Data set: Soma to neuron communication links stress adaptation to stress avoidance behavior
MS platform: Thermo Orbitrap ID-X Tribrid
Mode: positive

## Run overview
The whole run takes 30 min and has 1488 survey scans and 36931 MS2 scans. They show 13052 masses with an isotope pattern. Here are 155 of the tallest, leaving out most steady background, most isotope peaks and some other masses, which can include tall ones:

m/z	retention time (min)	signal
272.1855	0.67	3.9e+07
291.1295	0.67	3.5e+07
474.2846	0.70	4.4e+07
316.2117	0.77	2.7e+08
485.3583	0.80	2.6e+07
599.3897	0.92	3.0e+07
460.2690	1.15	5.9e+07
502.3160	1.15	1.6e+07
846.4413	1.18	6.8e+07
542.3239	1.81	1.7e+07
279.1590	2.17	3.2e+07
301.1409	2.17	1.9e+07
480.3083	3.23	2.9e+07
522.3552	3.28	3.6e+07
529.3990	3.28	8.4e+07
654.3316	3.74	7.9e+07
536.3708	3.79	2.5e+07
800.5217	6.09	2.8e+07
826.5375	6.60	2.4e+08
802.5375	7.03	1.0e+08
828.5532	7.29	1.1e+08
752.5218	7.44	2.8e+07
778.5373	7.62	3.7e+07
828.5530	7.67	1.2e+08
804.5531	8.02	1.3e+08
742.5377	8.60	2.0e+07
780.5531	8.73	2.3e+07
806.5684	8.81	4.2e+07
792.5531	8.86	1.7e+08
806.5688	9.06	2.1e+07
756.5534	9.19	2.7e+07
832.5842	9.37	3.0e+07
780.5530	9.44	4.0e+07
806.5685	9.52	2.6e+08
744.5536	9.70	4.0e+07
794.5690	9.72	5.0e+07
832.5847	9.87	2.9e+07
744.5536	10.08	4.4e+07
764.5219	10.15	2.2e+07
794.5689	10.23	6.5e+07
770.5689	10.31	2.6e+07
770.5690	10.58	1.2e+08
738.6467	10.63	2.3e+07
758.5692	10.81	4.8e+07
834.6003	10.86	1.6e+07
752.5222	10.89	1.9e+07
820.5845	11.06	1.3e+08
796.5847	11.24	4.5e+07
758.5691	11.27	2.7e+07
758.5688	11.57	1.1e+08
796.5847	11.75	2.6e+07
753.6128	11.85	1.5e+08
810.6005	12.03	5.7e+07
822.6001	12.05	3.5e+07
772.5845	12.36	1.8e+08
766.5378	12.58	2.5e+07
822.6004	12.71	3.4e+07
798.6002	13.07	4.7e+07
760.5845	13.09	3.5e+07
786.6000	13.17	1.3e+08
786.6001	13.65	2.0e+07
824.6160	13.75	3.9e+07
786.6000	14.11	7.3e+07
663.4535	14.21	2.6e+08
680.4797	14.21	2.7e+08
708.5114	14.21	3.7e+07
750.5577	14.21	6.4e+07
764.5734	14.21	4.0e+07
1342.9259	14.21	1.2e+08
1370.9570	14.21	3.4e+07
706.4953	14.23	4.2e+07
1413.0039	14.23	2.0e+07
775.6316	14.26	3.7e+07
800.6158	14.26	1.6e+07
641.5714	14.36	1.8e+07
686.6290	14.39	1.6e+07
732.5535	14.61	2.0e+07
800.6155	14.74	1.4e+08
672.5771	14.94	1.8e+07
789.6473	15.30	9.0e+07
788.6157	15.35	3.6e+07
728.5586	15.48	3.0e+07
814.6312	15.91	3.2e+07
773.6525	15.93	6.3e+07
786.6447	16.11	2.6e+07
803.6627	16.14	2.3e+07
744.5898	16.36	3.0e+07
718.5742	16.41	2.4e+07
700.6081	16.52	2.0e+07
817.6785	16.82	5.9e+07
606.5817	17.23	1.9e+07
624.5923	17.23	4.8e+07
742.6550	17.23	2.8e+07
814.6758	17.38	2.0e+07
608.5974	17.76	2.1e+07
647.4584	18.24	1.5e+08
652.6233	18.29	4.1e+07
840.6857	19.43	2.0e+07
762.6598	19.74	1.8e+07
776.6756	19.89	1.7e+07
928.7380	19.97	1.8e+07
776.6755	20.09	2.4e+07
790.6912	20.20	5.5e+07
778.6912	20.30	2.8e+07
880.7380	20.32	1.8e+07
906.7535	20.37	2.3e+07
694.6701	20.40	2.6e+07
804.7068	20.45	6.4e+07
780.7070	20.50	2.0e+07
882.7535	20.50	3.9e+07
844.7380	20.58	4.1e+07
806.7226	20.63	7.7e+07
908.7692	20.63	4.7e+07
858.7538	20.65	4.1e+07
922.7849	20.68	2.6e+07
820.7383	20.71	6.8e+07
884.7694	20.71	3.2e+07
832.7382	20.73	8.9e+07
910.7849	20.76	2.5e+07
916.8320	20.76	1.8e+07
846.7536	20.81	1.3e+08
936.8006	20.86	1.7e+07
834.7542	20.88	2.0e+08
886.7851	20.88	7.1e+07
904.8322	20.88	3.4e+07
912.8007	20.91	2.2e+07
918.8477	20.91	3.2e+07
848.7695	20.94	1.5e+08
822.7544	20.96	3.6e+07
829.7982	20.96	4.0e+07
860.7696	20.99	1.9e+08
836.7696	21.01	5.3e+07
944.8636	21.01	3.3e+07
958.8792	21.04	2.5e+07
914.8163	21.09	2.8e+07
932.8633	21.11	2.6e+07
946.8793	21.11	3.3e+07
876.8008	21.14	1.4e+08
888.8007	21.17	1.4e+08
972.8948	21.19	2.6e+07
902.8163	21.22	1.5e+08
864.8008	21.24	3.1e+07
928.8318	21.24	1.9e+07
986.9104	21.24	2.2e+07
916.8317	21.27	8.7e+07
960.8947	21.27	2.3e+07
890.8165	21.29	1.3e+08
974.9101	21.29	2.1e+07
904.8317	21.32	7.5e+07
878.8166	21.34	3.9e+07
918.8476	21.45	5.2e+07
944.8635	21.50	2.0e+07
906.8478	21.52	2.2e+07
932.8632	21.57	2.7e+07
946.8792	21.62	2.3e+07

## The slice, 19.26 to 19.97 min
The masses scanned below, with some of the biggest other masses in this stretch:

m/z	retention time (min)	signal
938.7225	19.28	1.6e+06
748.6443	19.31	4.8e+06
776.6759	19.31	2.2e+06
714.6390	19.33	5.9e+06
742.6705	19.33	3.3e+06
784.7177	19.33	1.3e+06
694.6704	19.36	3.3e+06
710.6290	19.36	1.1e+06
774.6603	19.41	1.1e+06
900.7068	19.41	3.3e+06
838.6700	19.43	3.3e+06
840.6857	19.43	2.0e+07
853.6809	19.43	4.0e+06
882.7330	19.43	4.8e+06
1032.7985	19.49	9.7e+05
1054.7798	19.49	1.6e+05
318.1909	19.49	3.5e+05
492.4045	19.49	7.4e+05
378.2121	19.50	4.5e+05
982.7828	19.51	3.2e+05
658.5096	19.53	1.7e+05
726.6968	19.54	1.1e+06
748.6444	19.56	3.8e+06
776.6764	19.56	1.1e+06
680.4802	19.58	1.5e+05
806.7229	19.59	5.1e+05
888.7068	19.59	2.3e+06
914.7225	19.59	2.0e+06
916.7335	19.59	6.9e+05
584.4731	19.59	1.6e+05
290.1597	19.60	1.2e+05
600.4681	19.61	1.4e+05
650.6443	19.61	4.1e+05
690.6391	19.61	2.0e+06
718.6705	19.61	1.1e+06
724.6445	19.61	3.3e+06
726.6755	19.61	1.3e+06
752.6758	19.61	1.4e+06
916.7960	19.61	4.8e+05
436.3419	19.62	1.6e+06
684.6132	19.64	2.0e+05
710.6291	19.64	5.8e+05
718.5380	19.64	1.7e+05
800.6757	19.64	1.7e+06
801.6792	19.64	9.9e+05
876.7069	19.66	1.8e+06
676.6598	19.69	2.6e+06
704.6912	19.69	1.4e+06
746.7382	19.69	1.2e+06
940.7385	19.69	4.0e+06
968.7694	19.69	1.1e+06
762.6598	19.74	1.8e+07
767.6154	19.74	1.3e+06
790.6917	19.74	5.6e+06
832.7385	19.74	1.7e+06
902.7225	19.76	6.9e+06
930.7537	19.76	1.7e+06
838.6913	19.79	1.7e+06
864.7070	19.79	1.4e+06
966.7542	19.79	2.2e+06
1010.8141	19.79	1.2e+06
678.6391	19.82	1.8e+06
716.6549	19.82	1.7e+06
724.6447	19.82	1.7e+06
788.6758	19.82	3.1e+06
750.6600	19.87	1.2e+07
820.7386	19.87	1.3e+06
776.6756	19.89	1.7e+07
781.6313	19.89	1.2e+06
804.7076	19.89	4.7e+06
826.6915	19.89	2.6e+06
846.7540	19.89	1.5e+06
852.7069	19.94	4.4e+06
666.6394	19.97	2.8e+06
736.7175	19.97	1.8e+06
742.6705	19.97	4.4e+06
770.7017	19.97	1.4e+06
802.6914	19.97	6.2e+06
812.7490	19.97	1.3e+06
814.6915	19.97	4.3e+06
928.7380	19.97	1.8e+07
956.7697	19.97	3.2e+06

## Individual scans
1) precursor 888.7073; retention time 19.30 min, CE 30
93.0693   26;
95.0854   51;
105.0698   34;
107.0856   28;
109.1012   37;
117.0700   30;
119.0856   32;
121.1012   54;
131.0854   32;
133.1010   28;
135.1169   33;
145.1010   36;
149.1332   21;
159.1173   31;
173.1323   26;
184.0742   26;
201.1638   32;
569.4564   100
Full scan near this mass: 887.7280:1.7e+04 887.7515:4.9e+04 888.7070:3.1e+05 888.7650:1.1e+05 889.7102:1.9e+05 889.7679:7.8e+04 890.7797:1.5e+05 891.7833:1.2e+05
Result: Ion formula probably C57H94NO6+.
Annotated peaks:
- 93.0693: C7H9+
- 95.0854: C7H11+
- 105.0698: C8H9+
- 107.0856: C8H11+
- 109.1012: C8H13+
- 117.0700: C9H9+
- 119.0856: C9H11+
- 121.1012: C9H13+
- 131.0854: C10H11+
- 133.1010: C10H13+
- 135.1169: C10H15+
- 145.1010: C11H13+
- 159.1173: C12H15+
- 173.1323: C13H17+
- 201.1638: C15H21+
- 569.4564: C37H61O4+

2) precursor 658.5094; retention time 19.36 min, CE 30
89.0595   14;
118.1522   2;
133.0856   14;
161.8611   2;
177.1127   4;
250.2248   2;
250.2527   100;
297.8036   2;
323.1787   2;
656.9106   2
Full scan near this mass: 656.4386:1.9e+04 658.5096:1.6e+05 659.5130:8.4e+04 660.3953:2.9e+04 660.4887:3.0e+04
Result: Ion formula C33H72NO11+; adduct and structure open. Class: Organooxygen compounds. This scan alone may not settle the call.
Annotated peaks:
- 89.0595: C4H9O2+
- 133.0856: C6H13O3+
- 177.1127: C8H17O4+
- 250.2527: C17H32N+

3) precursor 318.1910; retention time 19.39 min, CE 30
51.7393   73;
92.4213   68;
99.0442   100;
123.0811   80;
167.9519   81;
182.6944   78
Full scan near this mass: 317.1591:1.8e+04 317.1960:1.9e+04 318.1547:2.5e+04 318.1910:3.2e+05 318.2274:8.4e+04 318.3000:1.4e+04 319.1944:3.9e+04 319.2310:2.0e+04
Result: Ion formula probably C15H28NO6+. This scan alone may not settle the call. Much of the strong signal is not assigned to this ion.

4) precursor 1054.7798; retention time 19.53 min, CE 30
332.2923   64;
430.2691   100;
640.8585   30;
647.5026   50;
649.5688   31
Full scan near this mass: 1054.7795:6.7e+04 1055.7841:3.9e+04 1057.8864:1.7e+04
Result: Tentatively CCC=CCC=CCC=CCC=CCC=CCCCC(=O)OCC(COP(=O)(O)OCCNC(=O)CCCCCCCCCCCCCCC)OC(=O)CCCCCCCCCCCCCCCCCCC or a related isomer (C61H110NO9P, [M+Na]+). Class: Glycerophospholipids. This ion alone may not settle the call.
Annotated peaks:
- 332.2923: C20H39NNaO+
- 430.2691: C20H42NNaO5P+
- 647.5026: C43H67O4+

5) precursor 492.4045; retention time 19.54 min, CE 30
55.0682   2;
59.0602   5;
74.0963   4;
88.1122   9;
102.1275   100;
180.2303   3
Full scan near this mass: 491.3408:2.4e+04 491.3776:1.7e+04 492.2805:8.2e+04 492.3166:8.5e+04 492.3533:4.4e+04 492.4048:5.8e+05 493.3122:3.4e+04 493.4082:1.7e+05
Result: Ion formula probably C30H54NO4+.
Annotated peaks:
- 74.0963: C4H12N+
- 88.1122: C5H14N+
- 102.1275: C6H16N+

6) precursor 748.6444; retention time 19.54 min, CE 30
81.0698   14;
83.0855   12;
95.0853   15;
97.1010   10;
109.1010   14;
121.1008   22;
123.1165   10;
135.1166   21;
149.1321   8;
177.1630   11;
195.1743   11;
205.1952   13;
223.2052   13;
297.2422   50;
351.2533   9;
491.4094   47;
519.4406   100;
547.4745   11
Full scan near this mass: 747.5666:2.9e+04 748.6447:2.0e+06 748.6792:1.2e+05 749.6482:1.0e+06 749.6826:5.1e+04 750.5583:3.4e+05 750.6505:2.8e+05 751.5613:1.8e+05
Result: Level 3: TG 43:3 | C46H82O6 | [M+NH4]+.
Annotated peaks:
- 81.0698: C6H9+
- 83.0855: C6H11+
- 95.0853: C7H11+
- 97.1010: C7H13+
- 109.1010: C8H13+
- 121.1008: C9H13+
- 123.1165: C9H15+
- 135.1166: C10H15+
- 149.1321: C11H17+
- 177.1630: C13H21+
- 195.1743: C13H23O+
- 205.1952: C15H25+
- 223.2052: C15H27O+
- 297.2422: C18H33O3+
- 351.2533: C21H35O4+
- 491.4094: C31H55O4+
- 519.4406: C33H59O4+

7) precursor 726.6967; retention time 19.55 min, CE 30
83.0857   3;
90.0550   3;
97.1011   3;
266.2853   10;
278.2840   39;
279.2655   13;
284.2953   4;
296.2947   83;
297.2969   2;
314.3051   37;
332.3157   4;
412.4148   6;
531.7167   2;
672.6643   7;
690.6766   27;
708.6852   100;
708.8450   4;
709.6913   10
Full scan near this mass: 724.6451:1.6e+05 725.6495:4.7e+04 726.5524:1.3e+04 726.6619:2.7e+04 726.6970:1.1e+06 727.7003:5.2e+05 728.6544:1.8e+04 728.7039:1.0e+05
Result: Lipid Cer 45:0;O4 (C45H91NO5, [M+H]+); chains and positions are not fixed.
Annotated peaks:
- 278.2840: C19H36N+
- 296.2947: C19H38NO+
- 314.3051: C19H40NO2+
- 412.4148: C26H54NO2+
- 672.6643: C45H86NO2+ (loss of 3 H2O)
- 708.6852: C45H90NO4+ (loss of H2O)

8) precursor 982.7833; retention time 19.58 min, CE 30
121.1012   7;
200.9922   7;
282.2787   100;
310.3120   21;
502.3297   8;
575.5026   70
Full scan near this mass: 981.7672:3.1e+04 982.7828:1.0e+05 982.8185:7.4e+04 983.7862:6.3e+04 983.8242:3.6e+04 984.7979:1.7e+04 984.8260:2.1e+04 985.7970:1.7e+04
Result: Likely formula C57H108NO9P ([M+H]+, ion C57H109NO9P+).
Annotated peaks:
- 121.1012: C9H13+
- 282.2787: C18H36NO+
- 575.5026: C37H67O4+

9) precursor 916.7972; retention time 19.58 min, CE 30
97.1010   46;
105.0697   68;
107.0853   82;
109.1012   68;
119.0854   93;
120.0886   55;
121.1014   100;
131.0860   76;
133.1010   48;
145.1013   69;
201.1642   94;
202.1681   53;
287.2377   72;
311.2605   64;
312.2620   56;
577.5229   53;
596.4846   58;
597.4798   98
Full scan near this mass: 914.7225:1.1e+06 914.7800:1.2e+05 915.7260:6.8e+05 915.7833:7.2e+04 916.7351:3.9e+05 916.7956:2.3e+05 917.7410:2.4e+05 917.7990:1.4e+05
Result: Ion formula probably C57H106NO7+. Class: Glycerolipids. This scan alone may not settle the call. The spectrum may be mixed.
Annotated peaks:
- 97.1010: C7H13+
- 105.0697: C8H9+
- 107.0853: C8H11+
- 109.1012: C8H13+
- 119.0854: C9H11+
- 121.1014: C9H13+
- 131.0860: C10H11+
- 133.1010: C10H13+
- 145.1013: C11H13+
- 201.1642: C15H21+
- 311.2605: C22H33N+•

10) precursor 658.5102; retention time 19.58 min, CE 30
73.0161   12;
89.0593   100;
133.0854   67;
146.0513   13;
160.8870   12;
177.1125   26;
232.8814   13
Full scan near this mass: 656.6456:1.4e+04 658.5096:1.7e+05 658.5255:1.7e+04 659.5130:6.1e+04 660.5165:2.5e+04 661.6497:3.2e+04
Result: Likely formula C33H68O11 ([M+NH4]+, ion C33H72NO11+). Class: Organooxygen compounds.
Chance of each structure for C33H68O11 [M+NH4]+:
- C13-Alcohol-10-ethoxylate, CCCCCCCCCCCCCOCCOCCOCCOCCOCCOCCOCCOCCOCCOCCO 23%
- CCCCCCCCCCCC(C)OCCOCCOCCOCCOCCOCCOCCOCCOCCOCCO 20%
- CC(C)CCCCCCCCCCOCCOCCOCCOCCOCCOCCOCCOCCOCCOCCO 5%
- something else 52%
Annotated peaks:
- 89.0593: C4H9O2+
- 133.0854: C6H13O3+
- 177.1125: C8H17O4+

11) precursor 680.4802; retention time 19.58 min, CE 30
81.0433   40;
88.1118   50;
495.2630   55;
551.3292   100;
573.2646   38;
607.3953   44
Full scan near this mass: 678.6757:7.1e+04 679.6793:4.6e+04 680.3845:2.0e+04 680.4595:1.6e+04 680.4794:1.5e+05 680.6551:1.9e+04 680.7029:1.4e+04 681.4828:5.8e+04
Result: Ion formula probably C42H67NO4P+.

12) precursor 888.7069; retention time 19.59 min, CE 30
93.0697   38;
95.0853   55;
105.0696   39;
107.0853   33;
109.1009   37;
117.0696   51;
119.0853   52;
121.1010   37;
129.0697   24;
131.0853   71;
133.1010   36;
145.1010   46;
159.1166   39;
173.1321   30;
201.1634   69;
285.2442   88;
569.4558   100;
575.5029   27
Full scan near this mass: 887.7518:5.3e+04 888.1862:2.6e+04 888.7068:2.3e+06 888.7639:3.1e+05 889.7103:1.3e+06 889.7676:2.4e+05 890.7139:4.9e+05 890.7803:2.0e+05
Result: Ion formula C57H94NO6+; adduct and structure open. Class: Glycerolipids.
Annotated peaks:
- 93.0697: C7H9+
- 95.0853: C7H11+
- 105.0696: C8H9+
- 107.0853: C8H11+
- 109.1009: C8H13+
- 117.0696: C9H9+
- 119.0853: C9H11+
- 121.1010: C9H13+
- 129.0697: C10H9+
- 131.0853: C10H11+
- 133.1010: C10H13+
- 145.1010: C11H13+
- 159.1166: C12H15+
- 173.1321: C13H17+
- 201.1634: C15H21+
- 285.2442: C20H31N+•
- 569.4558: C37H61O4+
- 575.5029: C37H67O4+

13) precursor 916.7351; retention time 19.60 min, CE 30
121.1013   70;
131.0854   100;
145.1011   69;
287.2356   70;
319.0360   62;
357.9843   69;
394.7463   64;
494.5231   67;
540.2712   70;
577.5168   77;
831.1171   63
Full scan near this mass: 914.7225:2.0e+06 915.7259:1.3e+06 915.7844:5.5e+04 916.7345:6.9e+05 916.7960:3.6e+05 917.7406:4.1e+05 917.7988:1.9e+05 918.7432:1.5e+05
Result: Ion formula probably C59H98NO6+. This scan alone may not settle the call.

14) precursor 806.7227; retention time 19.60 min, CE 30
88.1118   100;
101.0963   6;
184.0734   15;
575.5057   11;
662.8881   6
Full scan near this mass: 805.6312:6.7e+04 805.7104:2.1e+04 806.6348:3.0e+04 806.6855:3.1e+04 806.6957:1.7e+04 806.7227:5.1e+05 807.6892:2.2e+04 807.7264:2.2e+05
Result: Ion formula C50H96NO6+; adduct and structure open. Class: Glycerolipids.
Annotated peaks:
- 101.0963: C6H13O+

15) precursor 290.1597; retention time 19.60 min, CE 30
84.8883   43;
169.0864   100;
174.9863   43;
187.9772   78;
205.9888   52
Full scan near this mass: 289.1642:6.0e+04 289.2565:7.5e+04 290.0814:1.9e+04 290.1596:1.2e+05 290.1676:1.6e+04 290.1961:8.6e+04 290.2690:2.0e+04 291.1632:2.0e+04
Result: Ion formula probably C13H24NO6+. This scan alone may not settle the call. Much of the strong signal is not assigned to this ion. The spectrum may be mixed.

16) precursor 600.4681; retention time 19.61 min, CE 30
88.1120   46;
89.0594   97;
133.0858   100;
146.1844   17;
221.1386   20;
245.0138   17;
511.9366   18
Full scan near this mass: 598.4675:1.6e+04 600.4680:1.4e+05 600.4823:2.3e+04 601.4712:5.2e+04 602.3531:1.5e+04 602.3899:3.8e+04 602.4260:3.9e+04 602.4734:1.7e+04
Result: Ion formula C30H66NO10+; adduct and structure open. Class: Organooxygen compounds.
Annotated peaks:
- 89.0594: C4H9O2+
- 133.0858: C6H13O3+
- 221.1386: C10H21O5+

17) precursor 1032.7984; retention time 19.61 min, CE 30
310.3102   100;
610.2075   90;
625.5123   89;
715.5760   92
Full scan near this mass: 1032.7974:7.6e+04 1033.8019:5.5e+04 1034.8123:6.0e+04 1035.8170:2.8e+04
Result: Comes out with scan 4, and together they fit one molecule, C61H110NO9P, as [M+Na]+ there and [M+H]+ here. The ion is then C61H111NO9P+.
Chance of each structure for C61H110NO9P [M+H]+:
- CCC=CCC=CCC=CCC=CCC=CCCCC(=O)OC(COC(=O)CCCCCCCCCCCCCCCCC)COP(=O)(O)OCCNC(=O)CCCCCCCCCCCCCCCCC 22%
- CCC=CCC=CCC=CCC=CCC=CCCCC(=O)OCC(COP(=O)(O)OCCNC(=O)CCCCCCCCCCCCCCCCC)OC(=O)CCCCCCCCCCCCCCCCC 19%
- something else 59%
Annotated peaks:
- 310.3102: C20H40NO+
- 715.5760: C45H80O4P+

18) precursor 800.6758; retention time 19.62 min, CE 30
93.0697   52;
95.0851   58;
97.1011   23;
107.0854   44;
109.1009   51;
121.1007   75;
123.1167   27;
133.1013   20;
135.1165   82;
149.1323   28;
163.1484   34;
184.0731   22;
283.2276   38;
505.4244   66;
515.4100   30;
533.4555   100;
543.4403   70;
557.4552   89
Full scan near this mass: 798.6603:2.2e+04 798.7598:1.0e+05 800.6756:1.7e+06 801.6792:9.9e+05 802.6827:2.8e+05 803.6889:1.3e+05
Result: [M+NH4]+ of TG 47:5, C50H86O6 (rule-based lipid annotation).
Annotated peaks:
- 93.0697: C7H9+
- 95.0851: C7H11+
- 97.1011: C7H13+
- 107.0854: C8H11+
- 109.1009: C8H13+
- 121.1007: C9H13+
- 123.1167: C9H15+
- 133.1013: C10H13+
- 135.1165: C10H15+
- 149.1323: C11H17+
- 163.1484: C12H19+
- 505.4244: C32H57O4+
- 533.4555: C34H61O4+
- 543.4403: C35H59O4+
- 557.4552: C36H61O4+

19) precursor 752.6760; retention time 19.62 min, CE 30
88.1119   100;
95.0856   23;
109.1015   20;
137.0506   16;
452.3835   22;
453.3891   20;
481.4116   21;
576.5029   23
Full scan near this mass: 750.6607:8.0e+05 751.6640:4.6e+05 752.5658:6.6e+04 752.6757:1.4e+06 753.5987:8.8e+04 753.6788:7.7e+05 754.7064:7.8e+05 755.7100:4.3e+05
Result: Ion formula C46H90NO6+; adduct and structure open. Class: Glycerolipids.
Annotated peaks:
- 95.0856: C7H11+
- 109.1015: C8H13+

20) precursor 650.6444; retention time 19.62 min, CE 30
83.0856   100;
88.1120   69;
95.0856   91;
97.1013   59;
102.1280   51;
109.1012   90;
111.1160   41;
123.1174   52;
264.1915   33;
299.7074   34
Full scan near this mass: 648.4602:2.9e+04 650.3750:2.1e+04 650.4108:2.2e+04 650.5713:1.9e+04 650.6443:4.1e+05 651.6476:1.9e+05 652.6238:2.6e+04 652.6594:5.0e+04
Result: Ion formula C42H84NO3+; adduct and structure open.
Annotated peaks:
- 83.0856: C6H11+
- 95.0856: C7H11+
- 97.1013: C7H13+
- 109.1012: C8H13+
- 111.1160: C8H15+
- 123.1174: C9H15+

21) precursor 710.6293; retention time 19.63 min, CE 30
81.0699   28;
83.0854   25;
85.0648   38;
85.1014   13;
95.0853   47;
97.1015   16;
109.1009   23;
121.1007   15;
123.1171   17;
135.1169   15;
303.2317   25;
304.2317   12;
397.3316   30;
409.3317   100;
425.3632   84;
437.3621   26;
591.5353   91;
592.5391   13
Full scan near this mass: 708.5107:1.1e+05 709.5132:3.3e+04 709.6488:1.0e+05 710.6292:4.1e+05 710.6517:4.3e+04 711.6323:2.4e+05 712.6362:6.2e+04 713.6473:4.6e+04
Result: Ion formula C43H84NO6+; adduct and structure open. Class: Glycerolipids.
Annotated peaks:
- 81.0699: C6H9+
- 83.0854: C6H11+
- 85.0648: C5H9O+
- 85.1014: C6H13+
- 95.0853: C7H11+
- 97.1015: C7H13+
- 109.1009: C8H13+
- 121.1007: C9H13+
- 123.1171: C9H15+
- 135.1169: C10H15+
- 303.2317: C20H31O2+
- 397.3316: C24H45O4+
- 437.3621: C27H49O4+
- 591.5353: C41H69NO+•

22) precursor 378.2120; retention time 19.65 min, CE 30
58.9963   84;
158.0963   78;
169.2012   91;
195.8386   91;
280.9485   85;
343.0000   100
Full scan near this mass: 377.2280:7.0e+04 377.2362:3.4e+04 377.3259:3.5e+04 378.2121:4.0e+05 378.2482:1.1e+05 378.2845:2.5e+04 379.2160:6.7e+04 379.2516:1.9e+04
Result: Ion formula probably C17H32NO8+. This scan alone may not settle the call. Much of the strong signal is not assigned to this ion.

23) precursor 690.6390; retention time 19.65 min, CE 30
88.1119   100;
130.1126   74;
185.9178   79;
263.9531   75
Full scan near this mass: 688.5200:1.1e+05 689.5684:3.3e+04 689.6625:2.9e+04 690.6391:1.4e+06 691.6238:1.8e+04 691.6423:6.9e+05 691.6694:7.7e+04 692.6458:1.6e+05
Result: Ion formula probably C44H84NO4+. This scan alone may not settle the call. Much of the strong signal is not assigned to this ion.

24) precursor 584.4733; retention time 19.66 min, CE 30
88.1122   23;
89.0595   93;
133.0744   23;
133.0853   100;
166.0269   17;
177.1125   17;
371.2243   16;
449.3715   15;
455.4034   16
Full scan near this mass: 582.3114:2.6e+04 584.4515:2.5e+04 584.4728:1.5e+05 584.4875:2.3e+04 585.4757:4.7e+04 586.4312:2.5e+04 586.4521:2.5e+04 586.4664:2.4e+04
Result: Ion formula C30H66NO9+; adduct and structure open. Class: Organooxygen compounds.
Annotated peaks:
- 89.0595: C4H9O2+
- 133.0853: C6H13O3+
- 177.1125: C8H17O4+

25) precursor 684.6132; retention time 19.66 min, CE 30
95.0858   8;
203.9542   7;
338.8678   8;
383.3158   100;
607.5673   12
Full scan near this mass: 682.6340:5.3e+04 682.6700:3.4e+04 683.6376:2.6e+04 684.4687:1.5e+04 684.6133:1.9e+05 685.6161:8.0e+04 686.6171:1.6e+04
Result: Likely formula C41H78O6 ([M+NH4]+, ion C41H82NO6+). Class: Glycerolipids.
Annotated peaks:
- 95.0858: C7H11+
- 383.3158: C23H43O4+

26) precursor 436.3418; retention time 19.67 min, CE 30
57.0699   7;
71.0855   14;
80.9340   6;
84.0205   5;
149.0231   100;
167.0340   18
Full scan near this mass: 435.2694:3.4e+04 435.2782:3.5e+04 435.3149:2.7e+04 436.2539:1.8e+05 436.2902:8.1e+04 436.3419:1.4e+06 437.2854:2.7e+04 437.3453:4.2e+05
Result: Likely formula C26H42O4 ([M+NH4]+, ion C26H46NO4+). Class: Benzene and substituted derivatives.
Chance of each structure for C26H42O4 [M+NH4]+:
- Dinonyl phthalate, CCCCCCCCCOC(=O)c1ccccc1C(=O)OCCCCCCCCC 11%
- Octyl decyl phthalate, CCCCCCCCCCOC(=O)c1ccccc1C(=O)OCCCCCCCC 5%
- 1-O-heptyl 2-O-undecyl benzene-1,2-dicarboxylate, CCCCCCCCCCCOC(=O)c1ccccc1C(=O)OCCCCCCC 4%
- bis(2-ethylheptyl) benzene-1,2-dicarboxylate, CCCCCC(CC)COC(=O)c1ccccc1C(=O)OCC(CC)CCCCC 3%
- something else 77%
Annotated peaks:
- 57.0699: C4H9+
- 71.0855: C5H11+
- 149.0231: C8H5O3+
- 167.0340: C8H7O4+

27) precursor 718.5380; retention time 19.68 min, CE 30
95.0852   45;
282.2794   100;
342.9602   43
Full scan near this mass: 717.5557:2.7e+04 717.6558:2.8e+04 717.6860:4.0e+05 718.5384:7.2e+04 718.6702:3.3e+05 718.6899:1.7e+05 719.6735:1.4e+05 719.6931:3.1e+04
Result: Ion formula C39H77NO8P+; adduct and structure open. Class: Glycerophospholipids.
Annotated peaks:
- 95.0852: C7H11+
- 282.2794: C18H36NO+

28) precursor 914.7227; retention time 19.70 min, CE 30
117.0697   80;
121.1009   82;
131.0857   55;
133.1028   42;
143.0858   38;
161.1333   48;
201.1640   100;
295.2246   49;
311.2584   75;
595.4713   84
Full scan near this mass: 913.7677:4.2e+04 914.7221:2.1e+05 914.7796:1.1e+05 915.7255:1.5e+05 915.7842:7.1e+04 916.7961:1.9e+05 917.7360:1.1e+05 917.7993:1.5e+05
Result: Ion formula probably C59H96NO6+.
Annotated peaks:
- 117.0697: C9H9+
- 121.1009: C9H13+
- 131.0857: C10H11+
- 143.0858: C11H11+
- 201.1640: C15H21+
- 311.2584: C19H35O3+
- 595.4713: C39H63O4+

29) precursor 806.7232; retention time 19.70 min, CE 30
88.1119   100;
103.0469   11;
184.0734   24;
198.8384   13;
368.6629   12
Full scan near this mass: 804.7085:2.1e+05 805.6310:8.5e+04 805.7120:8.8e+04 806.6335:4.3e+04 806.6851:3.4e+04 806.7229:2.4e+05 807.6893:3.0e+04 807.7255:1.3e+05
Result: Ion formula probably C50H96NO6+.
Annotated peaks:
- 88.1119: C5H14N+

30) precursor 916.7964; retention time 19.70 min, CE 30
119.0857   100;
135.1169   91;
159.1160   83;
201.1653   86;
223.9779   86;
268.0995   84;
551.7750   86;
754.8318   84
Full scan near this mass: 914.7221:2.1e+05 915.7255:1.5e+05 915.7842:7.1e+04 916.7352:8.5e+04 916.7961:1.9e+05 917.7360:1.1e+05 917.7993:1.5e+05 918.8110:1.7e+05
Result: Tentatively CCCCCCCCCCCCCCCCCCCCCC(=O)OCC1OC(OC2CCC3(C)C(=CCC4C3CCC3(C)C(C(C)CCC(CC)C(C)C)CCC43)C2)C(O)C(O)C1O or a related isomer (C57H102O7, [M+NH4]+).

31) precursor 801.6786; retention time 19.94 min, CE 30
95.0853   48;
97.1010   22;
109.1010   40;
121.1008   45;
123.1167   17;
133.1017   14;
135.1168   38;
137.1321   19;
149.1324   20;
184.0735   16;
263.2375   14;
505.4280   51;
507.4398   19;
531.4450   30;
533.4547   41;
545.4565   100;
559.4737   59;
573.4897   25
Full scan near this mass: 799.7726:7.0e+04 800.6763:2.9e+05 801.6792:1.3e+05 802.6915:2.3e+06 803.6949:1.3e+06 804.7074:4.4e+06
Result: Ion formula probably C50H90NO6+.

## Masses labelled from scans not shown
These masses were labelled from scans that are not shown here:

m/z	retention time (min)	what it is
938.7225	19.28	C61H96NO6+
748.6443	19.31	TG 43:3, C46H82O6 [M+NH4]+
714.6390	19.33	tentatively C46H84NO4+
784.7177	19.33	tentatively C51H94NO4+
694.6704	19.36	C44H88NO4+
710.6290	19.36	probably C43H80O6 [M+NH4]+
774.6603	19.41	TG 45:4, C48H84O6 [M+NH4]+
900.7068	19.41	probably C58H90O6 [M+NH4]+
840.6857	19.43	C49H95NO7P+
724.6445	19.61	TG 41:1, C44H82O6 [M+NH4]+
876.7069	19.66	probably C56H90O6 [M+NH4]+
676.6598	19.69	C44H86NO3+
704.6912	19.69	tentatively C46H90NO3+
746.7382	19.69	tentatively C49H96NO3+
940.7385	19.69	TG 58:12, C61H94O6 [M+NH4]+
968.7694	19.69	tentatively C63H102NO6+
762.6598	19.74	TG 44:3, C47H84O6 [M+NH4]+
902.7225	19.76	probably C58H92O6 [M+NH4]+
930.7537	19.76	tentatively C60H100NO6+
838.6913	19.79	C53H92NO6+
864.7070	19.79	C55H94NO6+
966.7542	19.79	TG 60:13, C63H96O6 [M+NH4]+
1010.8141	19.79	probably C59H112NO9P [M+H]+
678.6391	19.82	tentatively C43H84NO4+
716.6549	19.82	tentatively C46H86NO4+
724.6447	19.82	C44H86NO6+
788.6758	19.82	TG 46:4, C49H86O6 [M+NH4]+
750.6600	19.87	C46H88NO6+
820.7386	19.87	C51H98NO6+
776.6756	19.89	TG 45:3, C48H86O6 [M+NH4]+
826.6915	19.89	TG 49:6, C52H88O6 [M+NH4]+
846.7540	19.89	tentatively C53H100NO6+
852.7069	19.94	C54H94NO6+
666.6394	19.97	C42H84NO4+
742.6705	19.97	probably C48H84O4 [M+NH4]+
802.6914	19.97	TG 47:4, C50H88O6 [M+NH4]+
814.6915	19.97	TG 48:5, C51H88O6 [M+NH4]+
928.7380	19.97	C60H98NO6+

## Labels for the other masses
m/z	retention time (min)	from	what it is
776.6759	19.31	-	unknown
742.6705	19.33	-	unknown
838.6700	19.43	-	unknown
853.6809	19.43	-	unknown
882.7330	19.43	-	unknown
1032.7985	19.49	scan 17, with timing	probably [M+H]+ of the molecule that gives 1054.7798 (C61H110NO9P)
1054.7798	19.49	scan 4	tentatively CCC=CCC=CCC=CCC=CCC=CCCCC(=O)OCC(COP(=O)(O)OCCNC(=O)CCCCCCCCCCCCCCC)OC(=O)CCCCCCCCCCCCCCCCCCC or an isomer, C61H110NO9P [M+Na]+
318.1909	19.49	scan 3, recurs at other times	tentatively C15H28NO6+ (the spectrum may be mixed) (perhaps background, or a peak's tail)
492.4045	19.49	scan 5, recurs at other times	tentatively C30H54NO4+ (perhaps background, or a peak's tail)
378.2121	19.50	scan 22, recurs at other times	tentatively C17H32NO8+ (the spectrum may be mixed) (perhaps background, or a peak's tail)
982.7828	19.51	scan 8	probably C57H108NO9P [M+H]+
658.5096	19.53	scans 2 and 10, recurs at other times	probably C33H68O11 [M+NH4]+ (perhaps background, or a peak's tail)
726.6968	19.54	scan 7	Cer 45:0;O4, C45H91NO5 [M+H]+
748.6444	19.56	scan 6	TG 43:3, C46H82O6 [M+NH4]+
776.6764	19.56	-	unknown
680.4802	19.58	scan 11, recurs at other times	tentatively C42H67NO4P+ (perhaps background, or a peak's tail)
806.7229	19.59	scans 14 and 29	C50H96NO6+
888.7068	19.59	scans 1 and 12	tentatively C57H94NO6+
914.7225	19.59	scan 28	tentatively C59H96NO6+
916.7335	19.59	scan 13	tentatively C59H98NO6+
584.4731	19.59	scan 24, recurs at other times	C30H66NO9+ (perhaps background, or a peak's tail)
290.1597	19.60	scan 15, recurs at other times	tentatively C13H24NO6+ (the spectrum may be mixed) (perhaps background, or a peak's tail)
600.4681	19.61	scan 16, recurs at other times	C30H66NO10+ (perhaps background, or a peak's tail)
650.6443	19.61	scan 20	C42H84NO3+
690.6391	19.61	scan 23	tentatively C44H84NO4+ (the spectrum may be mixed)
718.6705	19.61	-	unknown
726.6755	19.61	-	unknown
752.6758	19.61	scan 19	C46H90NO6+
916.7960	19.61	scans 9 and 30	tentatively CCCCCCCCCCCCCCCCCCCCCC(=O)OCC1OC(OC2CCC3(C)C(=CCC4C3CCC3(C)C(C(C)CCC(CC)C(C)C)CCC43)C2)C(O)C(O)C1O or an isomer, C57H102O7 [M+NH4]+
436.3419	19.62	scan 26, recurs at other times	probably C26H42O4 [M+NH4]+ (perhaps background, or a peak's tail)
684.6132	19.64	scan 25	probably C41H78O6 [M+NH4]+
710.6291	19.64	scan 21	C43H84NO6+
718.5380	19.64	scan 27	C39H77NO8P+
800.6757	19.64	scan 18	TG 47:5, C50H86O6 [M+NH4]+
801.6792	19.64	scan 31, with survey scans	probably an isotope peak of 800.6757
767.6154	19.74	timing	probably [M+Na]+ of the molecule that gives 762.6598 (TG 44:3)
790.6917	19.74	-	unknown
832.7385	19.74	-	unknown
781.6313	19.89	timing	probably [M+Na]+ of the molecule that gives 776.6756 (TG 45:3)
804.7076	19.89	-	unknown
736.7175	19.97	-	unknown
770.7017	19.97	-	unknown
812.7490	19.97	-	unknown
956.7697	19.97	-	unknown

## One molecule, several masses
- At 19.49 min, 2 masses probably come from one molecule, tentatively CCC=CCC=CCC=CCC=CCC=CCCCC(=O)OCC(COP(=O)(O)OCCNC(=O)CCCCCCCCCCCCCCC)OC(=O)CCCCCCCCCCCCCCCCCCC or an isomer (C61H110NO9P): 1054.7798 [M+Na]+ and 1032.7985 [M+H]+.
- At 19.74 min, 2 masses probably come from one molecule, TG 44:3 (C47H84O6): 762.6598 [M+NH4]+ and 767.6154 [M+Na]+.
- At 19.89 min, 2 masses probably come from one molecule, TG 45:3 (C48H86O6): 776.6756 [M+NH4]+ and 781.6313 [M+Na]+.